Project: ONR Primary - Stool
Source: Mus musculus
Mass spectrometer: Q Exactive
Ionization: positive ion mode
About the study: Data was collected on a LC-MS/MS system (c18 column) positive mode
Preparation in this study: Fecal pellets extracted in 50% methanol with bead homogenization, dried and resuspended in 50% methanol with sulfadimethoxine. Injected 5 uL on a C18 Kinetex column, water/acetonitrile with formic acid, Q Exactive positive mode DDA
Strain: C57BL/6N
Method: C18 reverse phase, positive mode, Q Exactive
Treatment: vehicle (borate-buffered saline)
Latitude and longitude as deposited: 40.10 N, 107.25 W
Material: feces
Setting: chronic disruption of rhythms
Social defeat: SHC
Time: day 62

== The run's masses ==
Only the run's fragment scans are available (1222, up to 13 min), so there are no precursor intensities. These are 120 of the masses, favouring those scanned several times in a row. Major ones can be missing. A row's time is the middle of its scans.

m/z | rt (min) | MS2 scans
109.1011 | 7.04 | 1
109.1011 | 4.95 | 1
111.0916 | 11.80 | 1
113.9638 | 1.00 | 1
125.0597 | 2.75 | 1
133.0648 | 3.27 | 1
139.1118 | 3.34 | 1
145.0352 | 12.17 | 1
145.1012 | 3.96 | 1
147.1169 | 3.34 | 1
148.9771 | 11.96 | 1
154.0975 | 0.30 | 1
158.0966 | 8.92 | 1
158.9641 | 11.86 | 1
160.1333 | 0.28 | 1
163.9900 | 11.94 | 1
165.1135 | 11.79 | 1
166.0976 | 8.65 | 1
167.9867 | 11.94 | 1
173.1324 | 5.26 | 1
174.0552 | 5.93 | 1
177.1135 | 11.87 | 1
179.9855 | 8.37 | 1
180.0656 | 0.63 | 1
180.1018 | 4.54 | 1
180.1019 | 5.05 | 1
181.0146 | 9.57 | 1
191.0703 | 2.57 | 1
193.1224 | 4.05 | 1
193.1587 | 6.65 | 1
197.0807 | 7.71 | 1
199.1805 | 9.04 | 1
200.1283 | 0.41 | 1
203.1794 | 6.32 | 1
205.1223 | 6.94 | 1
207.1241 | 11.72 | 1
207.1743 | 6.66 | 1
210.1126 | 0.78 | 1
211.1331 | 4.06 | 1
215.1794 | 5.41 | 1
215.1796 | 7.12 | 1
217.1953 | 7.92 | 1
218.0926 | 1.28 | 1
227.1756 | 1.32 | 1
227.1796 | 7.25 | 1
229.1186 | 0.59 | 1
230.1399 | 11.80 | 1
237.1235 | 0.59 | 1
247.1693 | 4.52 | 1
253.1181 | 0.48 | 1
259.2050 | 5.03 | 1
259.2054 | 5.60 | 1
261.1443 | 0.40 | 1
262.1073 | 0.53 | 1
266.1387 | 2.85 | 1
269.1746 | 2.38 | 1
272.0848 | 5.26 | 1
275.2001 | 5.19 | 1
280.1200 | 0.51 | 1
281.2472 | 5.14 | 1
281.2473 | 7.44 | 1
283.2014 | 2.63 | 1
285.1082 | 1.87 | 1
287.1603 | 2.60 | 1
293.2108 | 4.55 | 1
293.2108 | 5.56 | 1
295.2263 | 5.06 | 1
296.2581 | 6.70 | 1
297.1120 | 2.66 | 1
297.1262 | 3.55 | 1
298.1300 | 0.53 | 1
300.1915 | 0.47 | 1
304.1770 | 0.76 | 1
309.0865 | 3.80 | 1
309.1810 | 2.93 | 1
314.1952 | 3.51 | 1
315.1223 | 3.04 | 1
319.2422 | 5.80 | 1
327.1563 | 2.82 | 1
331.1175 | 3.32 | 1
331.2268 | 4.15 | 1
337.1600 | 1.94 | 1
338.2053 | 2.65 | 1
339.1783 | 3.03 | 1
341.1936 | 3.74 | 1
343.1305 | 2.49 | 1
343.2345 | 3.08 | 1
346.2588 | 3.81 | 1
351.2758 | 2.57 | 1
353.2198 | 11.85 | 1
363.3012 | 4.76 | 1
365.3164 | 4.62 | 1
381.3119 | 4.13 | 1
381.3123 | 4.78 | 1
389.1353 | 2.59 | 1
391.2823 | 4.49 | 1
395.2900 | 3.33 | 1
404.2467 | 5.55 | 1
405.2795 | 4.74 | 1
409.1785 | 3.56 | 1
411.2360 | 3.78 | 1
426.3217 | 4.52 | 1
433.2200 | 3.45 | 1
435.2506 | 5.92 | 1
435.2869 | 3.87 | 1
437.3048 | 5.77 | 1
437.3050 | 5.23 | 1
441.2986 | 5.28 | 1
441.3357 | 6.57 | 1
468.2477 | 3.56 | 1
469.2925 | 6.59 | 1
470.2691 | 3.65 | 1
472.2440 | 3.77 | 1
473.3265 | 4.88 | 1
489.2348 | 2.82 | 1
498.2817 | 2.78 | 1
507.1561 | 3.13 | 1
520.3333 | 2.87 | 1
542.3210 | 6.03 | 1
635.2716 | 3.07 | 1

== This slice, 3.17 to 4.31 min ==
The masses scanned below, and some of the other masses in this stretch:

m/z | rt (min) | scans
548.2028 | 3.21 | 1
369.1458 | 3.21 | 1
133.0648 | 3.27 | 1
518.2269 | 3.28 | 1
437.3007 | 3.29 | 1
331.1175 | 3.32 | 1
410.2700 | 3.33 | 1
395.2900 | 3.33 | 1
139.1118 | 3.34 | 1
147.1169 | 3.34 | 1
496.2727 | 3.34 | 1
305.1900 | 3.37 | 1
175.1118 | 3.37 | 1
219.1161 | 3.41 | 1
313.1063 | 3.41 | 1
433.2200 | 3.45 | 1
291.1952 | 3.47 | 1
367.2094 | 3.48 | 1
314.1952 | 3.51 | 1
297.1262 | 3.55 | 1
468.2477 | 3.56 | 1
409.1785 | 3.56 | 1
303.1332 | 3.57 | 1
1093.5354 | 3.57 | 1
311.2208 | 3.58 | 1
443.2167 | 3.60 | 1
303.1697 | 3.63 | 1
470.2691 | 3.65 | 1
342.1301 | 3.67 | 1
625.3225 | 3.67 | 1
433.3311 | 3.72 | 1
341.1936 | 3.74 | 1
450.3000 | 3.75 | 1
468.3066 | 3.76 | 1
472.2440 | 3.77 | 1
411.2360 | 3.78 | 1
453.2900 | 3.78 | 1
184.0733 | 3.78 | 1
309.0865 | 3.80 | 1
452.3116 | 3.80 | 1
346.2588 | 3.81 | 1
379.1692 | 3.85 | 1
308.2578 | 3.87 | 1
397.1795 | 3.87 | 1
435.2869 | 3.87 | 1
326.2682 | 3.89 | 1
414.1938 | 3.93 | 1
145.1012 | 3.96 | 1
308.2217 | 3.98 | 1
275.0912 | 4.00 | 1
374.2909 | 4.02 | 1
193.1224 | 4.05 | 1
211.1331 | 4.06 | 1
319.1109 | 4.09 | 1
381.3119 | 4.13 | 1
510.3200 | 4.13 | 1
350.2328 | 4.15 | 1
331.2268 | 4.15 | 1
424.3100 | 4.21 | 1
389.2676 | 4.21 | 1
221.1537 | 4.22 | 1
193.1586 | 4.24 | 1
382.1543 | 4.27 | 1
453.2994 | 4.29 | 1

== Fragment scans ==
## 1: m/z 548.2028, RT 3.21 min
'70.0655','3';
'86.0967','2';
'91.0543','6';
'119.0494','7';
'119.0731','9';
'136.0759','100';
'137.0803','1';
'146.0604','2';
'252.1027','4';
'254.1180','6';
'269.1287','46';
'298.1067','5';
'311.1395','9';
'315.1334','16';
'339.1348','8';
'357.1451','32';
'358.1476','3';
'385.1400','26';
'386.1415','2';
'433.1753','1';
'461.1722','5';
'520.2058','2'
Ion C29H30N3O8+, likely [M+H]+ of C29H29N3O8; structure open. Confidence 0.96.
Peak assignments: 91.0543 C7H7+ | 119.0494 C8H7O+ | 136.0759 C8H10NO+ | 254.1180 C16H16NO2+ | 269.1287 C16H17N2O2+ | 298.1067 C17H16NO4+ | 311.1395 C18H19N2O3+ | 315.1334 C17H19N2O4+ | 339.1348 C19H19N2O4+ | 357.1451 C19H21N2O5+ (loss of C10H9NO3) | 385.1400 C20H21N2O6+ (loss of C9H9NO2) | 461.1722 C26H25N2O6+ (loss of C3H5NO2)
Possible structures for C29H29N3O8 [M+H]+ (probability): 18% CC(=O)NC1Cc2ccc(cc2)Oc2cc(ccc2O)CC(C(=O)O)N=C(O)C(Cc2ccc(O)cc2)N=C1O | 15% CC(=O)NC1Cc2cccc(c2)Oc2cc(ccc2O)CC(C(=O)O)NC(=O)C(Cc2ccc(O)cc2)NC1=O | 67% not listed

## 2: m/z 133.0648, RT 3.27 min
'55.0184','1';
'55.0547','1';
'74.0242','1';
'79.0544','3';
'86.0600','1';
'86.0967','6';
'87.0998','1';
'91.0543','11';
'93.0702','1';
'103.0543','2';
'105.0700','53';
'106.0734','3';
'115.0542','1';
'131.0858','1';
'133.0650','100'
cinnamaldehyde, C9H8O, [M+H]+, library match (level 2). SMILES O=CC=Cc1ccccc1.
Peak assignments: 55.0184 C3H3O+ (loss of C6H6) | 79.0544 C6H7+ (loss of C3H2O) | 91.0543 C7H7+ benzyl/tropylium | 103.0543 C8H7+ (loss of CH2O) | 105.0700 C8H9+ (loss of CO) | 115.0542 C9H7+ (loss of H2O) | 133.0650 precursor

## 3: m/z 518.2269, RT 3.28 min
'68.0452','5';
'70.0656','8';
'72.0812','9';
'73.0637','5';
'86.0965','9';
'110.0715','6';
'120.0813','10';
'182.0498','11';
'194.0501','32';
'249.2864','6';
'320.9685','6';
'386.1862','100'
Mass differences fit C5H8O4 to 386.1862. Fragments with one fitting formula: 120.0813 C8H10N+, 110.0715 C5H8N3+, 86.0965 C5H12N+, 72.0812 C4H10N+, 70.0656 C4H8N+.

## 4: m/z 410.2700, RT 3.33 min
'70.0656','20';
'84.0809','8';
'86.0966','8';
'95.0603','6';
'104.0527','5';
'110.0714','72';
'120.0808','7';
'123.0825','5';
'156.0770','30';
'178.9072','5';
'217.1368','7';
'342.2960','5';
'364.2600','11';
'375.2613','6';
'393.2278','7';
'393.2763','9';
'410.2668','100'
Fragments with one fitting formula: 156.0770 C6H10N3O2+, 120.0808 C8H10N+, 110.0714 C5H8N3+, 95.0603 C5H7N2+, 86.0966 C5H12N+, 84.0809 C5H10N+, 70.0656 C4H8N+.

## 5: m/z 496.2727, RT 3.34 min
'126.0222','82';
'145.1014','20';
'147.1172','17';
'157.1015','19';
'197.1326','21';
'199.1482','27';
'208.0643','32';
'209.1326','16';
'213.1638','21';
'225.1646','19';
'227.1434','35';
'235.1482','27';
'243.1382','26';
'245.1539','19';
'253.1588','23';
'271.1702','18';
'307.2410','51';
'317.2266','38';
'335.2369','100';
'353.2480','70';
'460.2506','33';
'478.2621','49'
Ion formula C26H42NO6S+; adduct and structure open. Confidence 1.00. Likely class: Steroids and steroid derivatives.
Peak assignments: 126.0222 C2H8NO3S+ | 145.1014 C11H13+ | 147.1172 C11H15+ | 157.1015 C12H13+ | 197.1326 C15H17+ | 199.1482 C15H19+ | 208.0643 C7H14NO4S+ | 209.1326 C16H17+ | 213.1638 C16H21+ | 225.1646 C17H21+ | 227.1434 C16H19O+ | 235.1482 C18H19+ | 243.1382 C16H19O2+ | 245.1539 C16H21O2+ | 253.1588 C18H21O+ | 271.1702 C18H23O2+ | 307.2410 C23H31+ | 317.2266 C24H29+ | 335.2369 C24H31O+ | 353.2480 C24H33O2+ | 460.2506 C26H38NO4S+ (loss of 2 H2O) | 478.2621 C26H40NO5S+ (loss of H2O)

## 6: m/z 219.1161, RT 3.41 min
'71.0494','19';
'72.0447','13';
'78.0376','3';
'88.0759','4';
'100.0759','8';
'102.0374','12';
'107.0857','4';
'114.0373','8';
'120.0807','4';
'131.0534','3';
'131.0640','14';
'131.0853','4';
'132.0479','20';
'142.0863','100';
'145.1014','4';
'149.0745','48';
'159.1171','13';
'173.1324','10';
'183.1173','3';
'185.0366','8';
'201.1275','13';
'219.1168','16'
Ion C9H19N2O2S+, likely [M+H]+ of C9H18N2O2S; structure open. Confidence 0.94. Likely class: Carboxylic acids and derivatives.
Peak assignments: 71.0494 C4H7O+ (loss of C5H12N2OS) | 72.0447 C3H6NO+ (loss of C6H13NOS) | 100.0759 C5H10NO+ (loss of C4H9NOS) | 102.0374 C4H8NS+ (loss of C5H11NO2) | 114.0373 C5H8NS+ (loss of C4H11NO2) | 120.0807 C8H10N+ | 131.0640 C5H11N2S+ (loss of C4H8O2) | 132.0479 C5H10NOS+ (loss of C4H9NO) | 142.0863 C7H12NO2+ (loss of C2H7NS) | 149.0745 C5H13N2OS+ (loss of C4H6O) | 219.1168 precursor
Possible structures for C9H18N2O2S [M+H]+ (probability): 16% CC(C)C(=O)NCCC(=O)NCCS (in silico) | 8% N-[3-oxo-3-(2-sulfanylethylamino)propyl]butanamide, CCCC(=O)NCCC(=O)NCCS | 76% not listed

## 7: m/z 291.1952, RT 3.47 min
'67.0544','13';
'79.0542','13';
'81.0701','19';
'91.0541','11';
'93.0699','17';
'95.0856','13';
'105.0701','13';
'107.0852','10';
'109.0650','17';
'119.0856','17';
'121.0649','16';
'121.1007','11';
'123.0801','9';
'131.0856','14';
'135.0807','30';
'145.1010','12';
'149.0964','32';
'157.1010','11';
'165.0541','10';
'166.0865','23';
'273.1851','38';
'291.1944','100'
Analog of FA 18:4;O; mass difference -2.0157, -H2. 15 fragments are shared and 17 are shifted. Ion C18H27O3+, neutral C18H26O3. The link is tentative.
Peak assignments: 67.0544 C5H7+ | 79.0542 C6H7+ | 81.0701 C6H9+ | 91.0541 C7H7+ | 93.0699 C7H9+ (loss of C11H18O3) | 95.0856 C7H11+ (loss of C11H16O3) | 105.0701 C8H9+ (loss of C10H18O3) | 107.0852 C8H11+ (loss of C10H16O3) | 109.0650 C7H9O+ (loss of C11H18O2) | 119.0856 C9H11+ (loss of C9H16O3) | 121.0649 C8H9O+ (loss of C10H18O2) | 121.1007 C9H13+ (loss of C9H14O3) | 123.0801 C8H11O+ (loss of C10H16O2) | 131.0856 C10H11+ (loss of C8H16O3) | 135.0807 C9H11O+ (loss of C9H16O2) | 145.1010 C11H13+ (loss of C7H14O3) | 149.0964 C10H13O+ (loss of C8H14O2) | 157.1010 C12H13+ (loss of C6H14O3) | 273.1851 C18H25O2+ (loss of H2O) | 291.1944 precursor

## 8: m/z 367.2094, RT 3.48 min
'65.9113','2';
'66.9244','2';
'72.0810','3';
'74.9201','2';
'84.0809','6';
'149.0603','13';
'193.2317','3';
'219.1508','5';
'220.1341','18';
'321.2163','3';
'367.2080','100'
Fragments with one fitting formula: 84.0809 C5H10N+, 72.0810 C4H10N+.

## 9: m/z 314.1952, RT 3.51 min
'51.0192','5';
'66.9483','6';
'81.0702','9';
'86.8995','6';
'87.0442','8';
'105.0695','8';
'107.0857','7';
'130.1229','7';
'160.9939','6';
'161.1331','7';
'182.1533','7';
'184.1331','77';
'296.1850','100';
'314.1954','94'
Ion C16H28NO5+; neutral C16H27NO5, RDBE 4; structure open.
Peak assignments: 81.0702 C6H9+ | 87.0442 C4H7O2+ | 105.0695 C8H9+ | 107.0857 C8H11+ | 130.1229 C7H16NO+ (loss of C9H12O4) | 161.1331 C12H17+ (loss of C4H11NO5) | 182.1533 C11H20NO+ (loss of C5H8O4) | 184.1331 C10H18NO2+ (loss of C6H10O3) | 296.1850 C16H26NO4+ (loss of H2O) | 314.1954 precursor

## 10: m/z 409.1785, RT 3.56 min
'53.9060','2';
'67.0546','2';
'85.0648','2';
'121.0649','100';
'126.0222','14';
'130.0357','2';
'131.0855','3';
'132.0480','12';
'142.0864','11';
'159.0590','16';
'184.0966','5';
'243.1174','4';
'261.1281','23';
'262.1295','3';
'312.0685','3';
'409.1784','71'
Ranked ion formulas (unconfirmed): C20H29N2O5S+ 0.61. The first would be C20H28N2O5S as [M+H]+. If C20H29N2O5S+: assigned ions: 261.1281 C19H17O+, 184.0966 C9H14NO3+, 159.0590 C6H11N2OS+, 142.0864 C7H12NO2+, 132.0480 C5H10NOS+, 126.0222 C2H8NO3S+, 121.0649 C8H9O+.

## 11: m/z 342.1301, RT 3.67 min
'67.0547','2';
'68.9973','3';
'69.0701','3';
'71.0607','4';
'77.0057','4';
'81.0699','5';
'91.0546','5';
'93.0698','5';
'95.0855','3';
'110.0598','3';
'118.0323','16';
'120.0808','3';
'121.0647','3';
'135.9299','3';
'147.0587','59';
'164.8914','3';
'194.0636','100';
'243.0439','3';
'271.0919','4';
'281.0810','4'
Fragments with one fitting formula: 91.0546 C7H7+, 81.0699 C6H9+. Ranked ion formulas (unconfirmed): C15H24N3O2S2+ 0.41.

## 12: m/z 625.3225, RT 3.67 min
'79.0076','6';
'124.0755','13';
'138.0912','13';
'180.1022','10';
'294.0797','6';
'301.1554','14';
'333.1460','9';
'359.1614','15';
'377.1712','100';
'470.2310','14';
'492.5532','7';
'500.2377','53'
Ion C33H45N4O8+, likely [M+H]+ of C33H44N4O8; structure open. Confidence 0.96. Likely class: Tetrapyrroles and derivatives.
Peak assignments: 124.0755 C7H10NO+ | 138.0912 C8H12NO+ | 180.1022 C10H14NO2+ | 301.1554 C17H21N2O3+ | 333.1460 C17H21N2O5+ | 359.1614 C19H23N2O5+ | 377.1712 C19H25N2O6+ | 470.2310 C27H34O7+• | 500.2377 C26H34N3O7+ (loss of C7H11NO)

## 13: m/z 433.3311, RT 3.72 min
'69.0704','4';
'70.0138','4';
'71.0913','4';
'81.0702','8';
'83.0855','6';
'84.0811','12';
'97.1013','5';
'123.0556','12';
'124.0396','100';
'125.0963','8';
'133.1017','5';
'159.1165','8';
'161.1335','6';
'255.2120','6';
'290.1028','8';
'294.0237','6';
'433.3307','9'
Fragments with one fitting formula: 159.1165 C12H15+, 133.1017 C10H13+, 125.0963 C8H13O+, 124.0396 C6H6NO2+, 123.0556 C6H7N2O+, 97.1013 C7H13+, 84.0811 C5H10N+, 83.0855 C6H11+, 81.0702 C6H9+.

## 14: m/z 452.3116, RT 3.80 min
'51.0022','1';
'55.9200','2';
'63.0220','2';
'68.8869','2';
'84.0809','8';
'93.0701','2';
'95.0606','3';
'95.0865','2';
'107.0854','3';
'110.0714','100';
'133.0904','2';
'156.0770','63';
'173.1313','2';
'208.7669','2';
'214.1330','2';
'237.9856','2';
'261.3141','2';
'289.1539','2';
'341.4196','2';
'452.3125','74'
Ion formula C24H42N3O5+; adduct and structure open. Confidence 0.95. Likely class: Carboxylic acids and derivatives. This scan alone may not settle the call.
Peak assignments: 84.0809 C5H10N+ | 110.0714 C5H8N3+ | 156.0770 C6H10N3O2+ | 452.3125 precursor

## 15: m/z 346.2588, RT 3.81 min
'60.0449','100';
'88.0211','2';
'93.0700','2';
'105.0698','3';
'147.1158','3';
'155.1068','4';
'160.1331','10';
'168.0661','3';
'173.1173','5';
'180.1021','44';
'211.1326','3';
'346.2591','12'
Precursor ion composition C18H36NO5+; no structure assigned.
Peak assignments: 60.0449 C2H6NO+ | 155.1068 C9H15O2+ (loss of C9H21NO3) | 160.1331 C8H18NO2+ (loss of C10H18O3) | 173.1173 C9H17O3+ (loss of C9H19NO2) | 180.1021 C10H14NO2+ | 346.2591 precursor

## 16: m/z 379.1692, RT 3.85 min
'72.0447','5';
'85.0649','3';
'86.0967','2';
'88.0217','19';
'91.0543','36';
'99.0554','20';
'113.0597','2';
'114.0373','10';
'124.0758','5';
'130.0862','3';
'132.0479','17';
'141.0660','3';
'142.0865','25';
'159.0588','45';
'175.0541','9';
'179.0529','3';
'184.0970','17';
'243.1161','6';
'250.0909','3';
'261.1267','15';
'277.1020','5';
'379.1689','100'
Ion formula C19H27N2O4S+; adduct and structure open. Confidence 0.91.
Peak assignments: 72.0447 C3H6NO+ | 85.0649 C5H9O+ | 88.0217 C3H6NS+ | 91.0543 C7H7+ | 99.0554 C4H7N2O+ | 114.0373 C5H8NS+ | 124.0758 C7H10NO+ | 130.0862 C6H12NO2+ | 132.0479 C5H10NOS+ | 141.0660 C6H9N2O2+ | 142.0865 C7H12NO2+ | 159.0588 C6H11N2OS+ | 179.0529 C10H11OS+ | 184.0970 C9H14NO3+ (loss of C10H13NOS) | 243.1161 C11H19N2O2S+ (loss of C8H8O2) | 250.0909 C13H16NO2S+ (loss of C6H11NO2) | 261.1267 C11H21N2O3S+ (loss of C8H6O) | 277.1020 C14H17N2O2S+ (loss of C5H10O2) | 379.1689 precursor
Possible structures for C19H28N2O5S [M+H-H2O]+ (probability): 13% CC(C)(CO)C(O)C(=O)NCCC(=O)NCCSC(=O)Cc1ccccc1 (in silico) | 87% not listed

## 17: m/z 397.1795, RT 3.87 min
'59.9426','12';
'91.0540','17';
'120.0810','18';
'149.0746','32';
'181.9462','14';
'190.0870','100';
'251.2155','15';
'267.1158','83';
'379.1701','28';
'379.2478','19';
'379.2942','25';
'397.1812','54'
Ion C19H29N2O5S+, likely [M+H]+ of C19H28N2O5S; structure open. Confidence 0.93.
Peak assignments: 91.0540 C7H7+ | 120.0810 C8H10N+ | 149.0746 C5H13N2OS+ | 190.0870 C11H12NO2+ | 267.1158 C13H19N2O2S+ (loss of C6H10O3) | 379.1701 C19H27N2O4S+ (loss of H2O) | 397.1812 precursor
Possible structures for C19H28N2O5S [M+H]+ (probability): 22% CC(C)(CO)C(O)C(=O)NCCC(=O)NCCSC(=O)Cc1ccccc1 (in silico) | 78% not listed

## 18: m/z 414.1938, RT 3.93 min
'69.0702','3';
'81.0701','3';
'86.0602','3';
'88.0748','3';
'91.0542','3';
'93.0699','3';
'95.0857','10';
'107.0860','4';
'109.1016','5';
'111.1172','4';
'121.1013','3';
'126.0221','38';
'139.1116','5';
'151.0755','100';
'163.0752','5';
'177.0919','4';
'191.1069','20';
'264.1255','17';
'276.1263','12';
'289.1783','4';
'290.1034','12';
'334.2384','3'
Ion C20H32NO6S+, likely [M+H]+ of C20H31NO6S; structure open. Confidence 0.96. Likely class: Benzopyrans.
Peak assignments: 95.0857 C7H11+ | 107.0860 C8H11+ | 109.1016 C8H13+ | 126.0221 C2H8NO3S+ | 139.1116 C9H15O+ | 151.0755 C9H11O2+ | 163.0752 C10H11O2+ | 191.1069 C12H15O2+ | 264.1255 C11H22NO4S+ (loss of C9H10O2) | 276.1263 C12H22NO4S+ (loss of C8H10O2)
Possible structures for C20H31NO6S [M+H]+ (probability): 21% Cc1c(O)cc2c(c1C)OC(C)(CCCC(C)C(=O)NCCS(=O)(=O)O)CC2 (in silico) | 79% not listed

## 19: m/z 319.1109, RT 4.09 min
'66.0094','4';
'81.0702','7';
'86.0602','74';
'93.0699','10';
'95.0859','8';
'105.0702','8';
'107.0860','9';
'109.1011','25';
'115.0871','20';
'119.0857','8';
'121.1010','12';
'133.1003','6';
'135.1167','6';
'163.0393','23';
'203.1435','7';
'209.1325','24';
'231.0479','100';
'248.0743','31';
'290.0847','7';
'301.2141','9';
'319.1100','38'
Ranked ion formulas (unconfirmed): C16H19N2O3S+ 0.76; C10H20N2NaO8+ 0.13. The first would be C16H18N2O3S as [M+H]+. If C16H19N2O3S+: assigned product ions: 290.0847 C15H16NO3S+, 248.0743 C13H14NO2S+, 231.0479 C13H11O2S+, 203.1435 C14H19O+, 163.0393 C9H7O3+, 135.1167 C10H15+, 133.1003 C10H13+, 121.1010 C9H13+, 119.0857 C9H11+, 115.0871 C5H11N2O+, 109.1011 C8H13+, 107.0860 C8H11+, 105.0702 C8H9+, 95.0859 C7H11+, 93.0699 C7H9+, 86.0602 C4H8NO+, 81.0702 C6H9+.

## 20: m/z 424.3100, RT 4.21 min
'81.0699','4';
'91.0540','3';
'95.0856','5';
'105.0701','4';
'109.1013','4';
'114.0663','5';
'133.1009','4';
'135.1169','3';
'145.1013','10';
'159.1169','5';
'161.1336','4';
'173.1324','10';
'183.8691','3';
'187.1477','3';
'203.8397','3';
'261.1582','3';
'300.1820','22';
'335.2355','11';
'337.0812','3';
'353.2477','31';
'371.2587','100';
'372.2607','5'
Fragments with one fitting formula: 173.1324 C13H17+, 159.1169 C12H15+, 145.1013 C11H13+, 95.0856 C7H11+.

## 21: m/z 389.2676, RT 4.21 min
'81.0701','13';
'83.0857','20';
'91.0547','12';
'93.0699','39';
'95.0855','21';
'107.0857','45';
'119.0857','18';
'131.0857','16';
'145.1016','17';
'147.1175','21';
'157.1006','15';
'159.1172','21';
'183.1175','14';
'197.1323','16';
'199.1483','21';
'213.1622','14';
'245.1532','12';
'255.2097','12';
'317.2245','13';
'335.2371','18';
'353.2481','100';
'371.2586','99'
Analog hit: cholic acid | CC(CCC(=O)O)C1CCC2C3C(O)CC4CC(O)CCC4(C)C3CC(O)C12C | [M+H-H2O]+ | delta -2.0157 | -H2. 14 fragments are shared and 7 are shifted. Ion formula C24H37O4+. Treat the relationship as a lead only.
Peak assignments: 81.0701 C6H9+ | 83.0857 C6H11+ | 91.0547 C7H7+ | 93.0699 C7H9+ | 95.0855 C7H11+ | 107.0857 C8H11+ | 119.0857 C9H11+ | 131.0857 C10H11+ | 145.1016 C11H13+ | 147.1175 C11H15+ | 157.1006 C12H13+ | 159.1172 C12H15+ | 183.1175 C14H15+ | 197.1323 C15H17+ (loss of C9H20O4) | 199.1483 C15H19+ (loss of C9H18O4) | 245.1532 C16H21O2+ (loss of C8H16O2) | 335.2371 C24H31O+ (loss of 3 H2O) | 353.2481 C24H33O2+ (loss of 2 H2O) | 371.2586 C24H35O3+ (loss of H2O)

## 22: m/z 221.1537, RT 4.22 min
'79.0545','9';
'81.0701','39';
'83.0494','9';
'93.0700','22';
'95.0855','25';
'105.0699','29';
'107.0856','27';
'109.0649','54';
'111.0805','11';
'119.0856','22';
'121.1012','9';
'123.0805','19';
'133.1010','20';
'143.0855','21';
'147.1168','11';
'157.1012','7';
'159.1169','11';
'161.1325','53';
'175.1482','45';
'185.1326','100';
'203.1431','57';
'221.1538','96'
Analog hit: Valerenic acid | CC(=CC1CCC(C)C2CCC(C)=C12)C(=O)O | [M+H]+ | delta -14.0157 | -CH2. 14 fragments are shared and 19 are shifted. Likely C14H20O2, observed as [M+H]+. Most simply one CH2 fewer (demethylated form or lower homolog), position undetermined. The formula is firmer than the structure.
Peak assignments: 79.0545 C6H7+ (loss of C8H14O2) | 81.0701 C6H9+ (loss of C8H12O2) | 83.0494 C5H7O+ (loss of C9H14O) | 93.0700 C7H9+ (loss of C7H12O2) | 95.0855 C7H11+ (loss of C7H10O2) | 105.0699 C8H9+ (loss of C6H12O2) | 107.0856 C8H11+ (loss of C6H10O2) | 109.0649 C7H9O+ (loss of C7H12O) | 111.0805 C7H11O+ (loss of C7H10O) | 119.0856 C9H11+ (loss of C5H10O2) | 121.1012 C9H13+ (loss of C5H8O2) | 123.0805 C8H11O+ (loss of C6H10O) | 133.1010 C10H13+ (loss of C4H8O2) | 143.0855 C11H11+ | 147.1168 C11H15+ (loss of C3H6O2) | 157.1012 C12H13+ | 159.1169 C12H15+ (loss of C2H6O2) | 161.1325 C12H17+ (loss of C2H4O2) | 175.1482 C13H19+ (loss of CH2O2) | 185.1326 C14H17+ (loss of 2 H2O) | 203.1431 C14H19O+ (loss of H2O) | 221.1538 precursor

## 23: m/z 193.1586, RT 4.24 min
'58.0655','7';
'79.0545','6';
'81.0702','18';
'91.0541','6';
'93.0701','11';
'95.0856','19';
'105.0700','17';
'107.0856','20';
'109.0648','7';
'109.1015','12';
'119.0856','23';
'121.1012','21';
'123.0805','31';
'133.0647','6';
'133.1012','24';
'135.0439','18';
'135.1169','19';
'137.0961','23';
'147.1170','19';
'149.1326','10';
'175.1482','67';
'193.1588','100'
Ion C13H21O+, likely [M+H]+ of C13H20O; structure open. Confidence 0.77.
Peak assignments: 79.0545 C6H7+ (loss of C7H14O) | 81.0702 C6H9+ (loss of C7H12O) | 91.0541 C7H7+ (loss of C6H14O) | 93.0701 C7H9+ (loss of C6H12O) | 95.0856 C7H11+ (loss of C6H10O) | 105.0700 C8H9+ (loss of C5H12O) | 107.0856 C8H11+ (loss of C5H10O) | 109.0648 C7H9O+ (loss of C6H12) | 109.1015 C8H13+ (loss of C5H8O) | 119.0856 C9H11+ (loss of C4H10O) | 121.1012 C9H13+ (loss of C4H8O) | 123.0805 C8H11O+ (loss of C5H10) | 133.1012 C10H13+ (loss of C3H8O) | 135.1169 C10H15+ (loss of C3H6O) | 137.0961 C9H13O+ (loss of C4H8) | 147.1170 C11H15+ (loss of C2H6O) | 149.1326 C11H17+ (loss of C2H4O) | 175.1482 C13H19+ (loss of H2O) | 193.1588 precursor
Possible structures for C13H20O [M+H]+ (probability): 43% beta-ionone, CC(=O)C=CC1=C(C)CCCC1(C)C | 57% not listed

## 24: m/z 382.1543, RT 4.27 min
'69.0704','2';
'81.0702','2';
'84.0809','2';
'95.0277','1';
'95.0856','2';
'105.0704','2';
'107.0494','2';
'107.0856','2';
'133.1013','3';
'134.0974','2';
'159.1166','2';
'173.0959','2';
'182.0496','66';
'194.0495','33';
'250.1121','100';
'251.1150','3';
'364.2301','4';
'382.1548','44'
Likely CSc1nc(NCC=C(C)C)c2ncn(C3OC(CO)C(O)C3O)c2n1 (C16H23N5O4S, [M+H]+). Confidence 0.74.
Peak assignments: 182.0496 C6H8N5S+ | 194.0495 C7H8N5S+ (loss of C9H16O4) | 250.1121 C11H16N5S+ (loss of C5H8O4) | 382.1548 precursor
Possible structures for C16H23N5O4S [M+H]+ (probability): 74% CSc1nc(NCC=C(C)C)c2ncn(C3OC(CO)C(O)C3O)c2n1 | 26% not listed

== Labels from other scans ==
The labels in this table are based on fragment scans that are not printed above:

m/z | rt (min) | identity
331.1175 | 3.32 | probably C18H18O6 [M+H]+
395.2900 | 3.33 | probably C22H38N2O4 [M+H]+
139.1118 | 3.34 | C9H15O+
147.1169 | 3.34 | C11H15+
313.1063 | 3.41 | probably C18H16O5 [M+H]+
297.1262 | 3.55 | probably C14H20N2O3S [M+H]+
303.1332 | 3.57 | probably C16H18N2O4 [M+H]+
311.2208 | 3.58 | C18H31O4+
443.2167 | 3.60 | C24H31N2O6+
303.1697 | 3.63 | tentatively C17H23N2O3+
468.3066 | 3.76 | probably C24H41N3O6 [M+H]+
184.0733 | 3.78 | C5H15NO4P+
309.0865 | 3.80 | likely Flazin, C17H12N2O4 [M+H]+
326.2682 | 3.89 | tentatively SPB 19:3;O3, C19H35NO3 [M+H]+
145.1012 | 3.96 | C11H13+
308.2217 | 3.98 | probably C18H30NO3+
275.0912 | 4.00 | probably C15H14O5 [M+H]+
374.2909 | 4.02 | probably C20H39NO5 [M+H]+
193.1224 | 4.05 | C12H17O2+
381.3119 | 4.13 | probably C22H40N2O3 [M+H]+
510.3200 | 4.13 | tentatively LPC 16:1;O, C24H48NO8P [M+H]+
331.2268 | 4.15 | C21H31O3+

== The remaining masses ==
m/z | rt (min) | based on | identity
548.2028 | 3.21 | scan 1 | probably C29H29N3O8 [M+H]+
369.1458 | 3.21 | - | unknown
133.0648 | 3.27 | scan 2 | putatively cinnamaldehyde, C9H8O [M+H]+
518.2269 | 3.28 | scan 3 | unknown
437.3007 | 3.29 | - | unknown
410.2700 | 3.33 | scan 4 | unknown
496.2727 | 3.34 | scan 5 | C26H42NO6S+
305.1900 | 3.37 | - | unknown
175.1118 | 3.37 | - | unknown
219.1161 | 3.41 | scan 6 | probably C9H18N2O2S [M+H]+
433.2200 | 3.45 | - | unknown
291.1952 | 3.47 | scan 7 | C18H27O3+
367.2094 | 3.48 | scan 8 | unknown
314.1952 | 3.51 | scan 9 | C16H28NO5+
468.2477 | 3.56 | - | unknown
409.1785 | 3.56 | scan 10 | unknown
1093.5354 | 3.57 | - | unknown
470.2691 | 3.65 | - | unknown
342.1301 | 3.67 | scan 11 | unknown
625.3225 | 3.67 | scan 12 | probably C33H44N4O8 [M+H]+
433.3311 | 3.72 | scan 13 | unknown
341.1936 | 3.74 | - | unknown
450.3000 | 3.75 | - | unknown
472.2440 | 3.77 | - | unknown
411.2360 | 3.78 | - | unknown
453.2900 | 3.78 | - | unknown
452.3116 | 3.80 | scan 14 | probably C24H42N3O5+
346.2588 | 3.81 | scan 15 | C18H36NO5+
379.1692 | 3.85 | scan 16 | C19H27N2O4S+
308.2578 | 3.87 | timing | probably [M+H-H2O]+ of the molecule that gives 326.2682 (tentatively SPB 19:3;O3)
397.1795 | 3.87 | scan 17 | probably C19H28N2O5S [M+H]+
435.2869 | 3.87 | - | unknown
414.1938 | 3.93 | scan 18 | probably C20H31NO6S [M+H]+
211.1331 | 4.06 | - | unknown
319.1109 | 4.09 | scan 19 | unknown
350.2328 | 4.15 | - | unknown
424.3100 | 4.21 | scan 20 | unknown
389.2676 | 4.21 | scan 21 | C24H37O4+
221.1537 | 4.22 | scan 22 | probably C14H20O2 [M+H]+
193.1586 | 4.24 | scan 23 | probably C13H20O [M+H]+
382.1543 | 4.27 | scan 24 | likely CSc1nc(NCC=C(C)C)c2ncn(C3OC(CO)C(O)C3O)c2n1, C16H23N5O4S [M+H]+
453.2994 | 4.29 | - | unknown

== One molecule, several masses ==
- At 3.89 min, 2 masses probably come from one molecule, tentatively SPB 19:3;O3 (C19H35NO3): 326.2682 [M+H]+ and 308.2578 [M+H-H2O]+.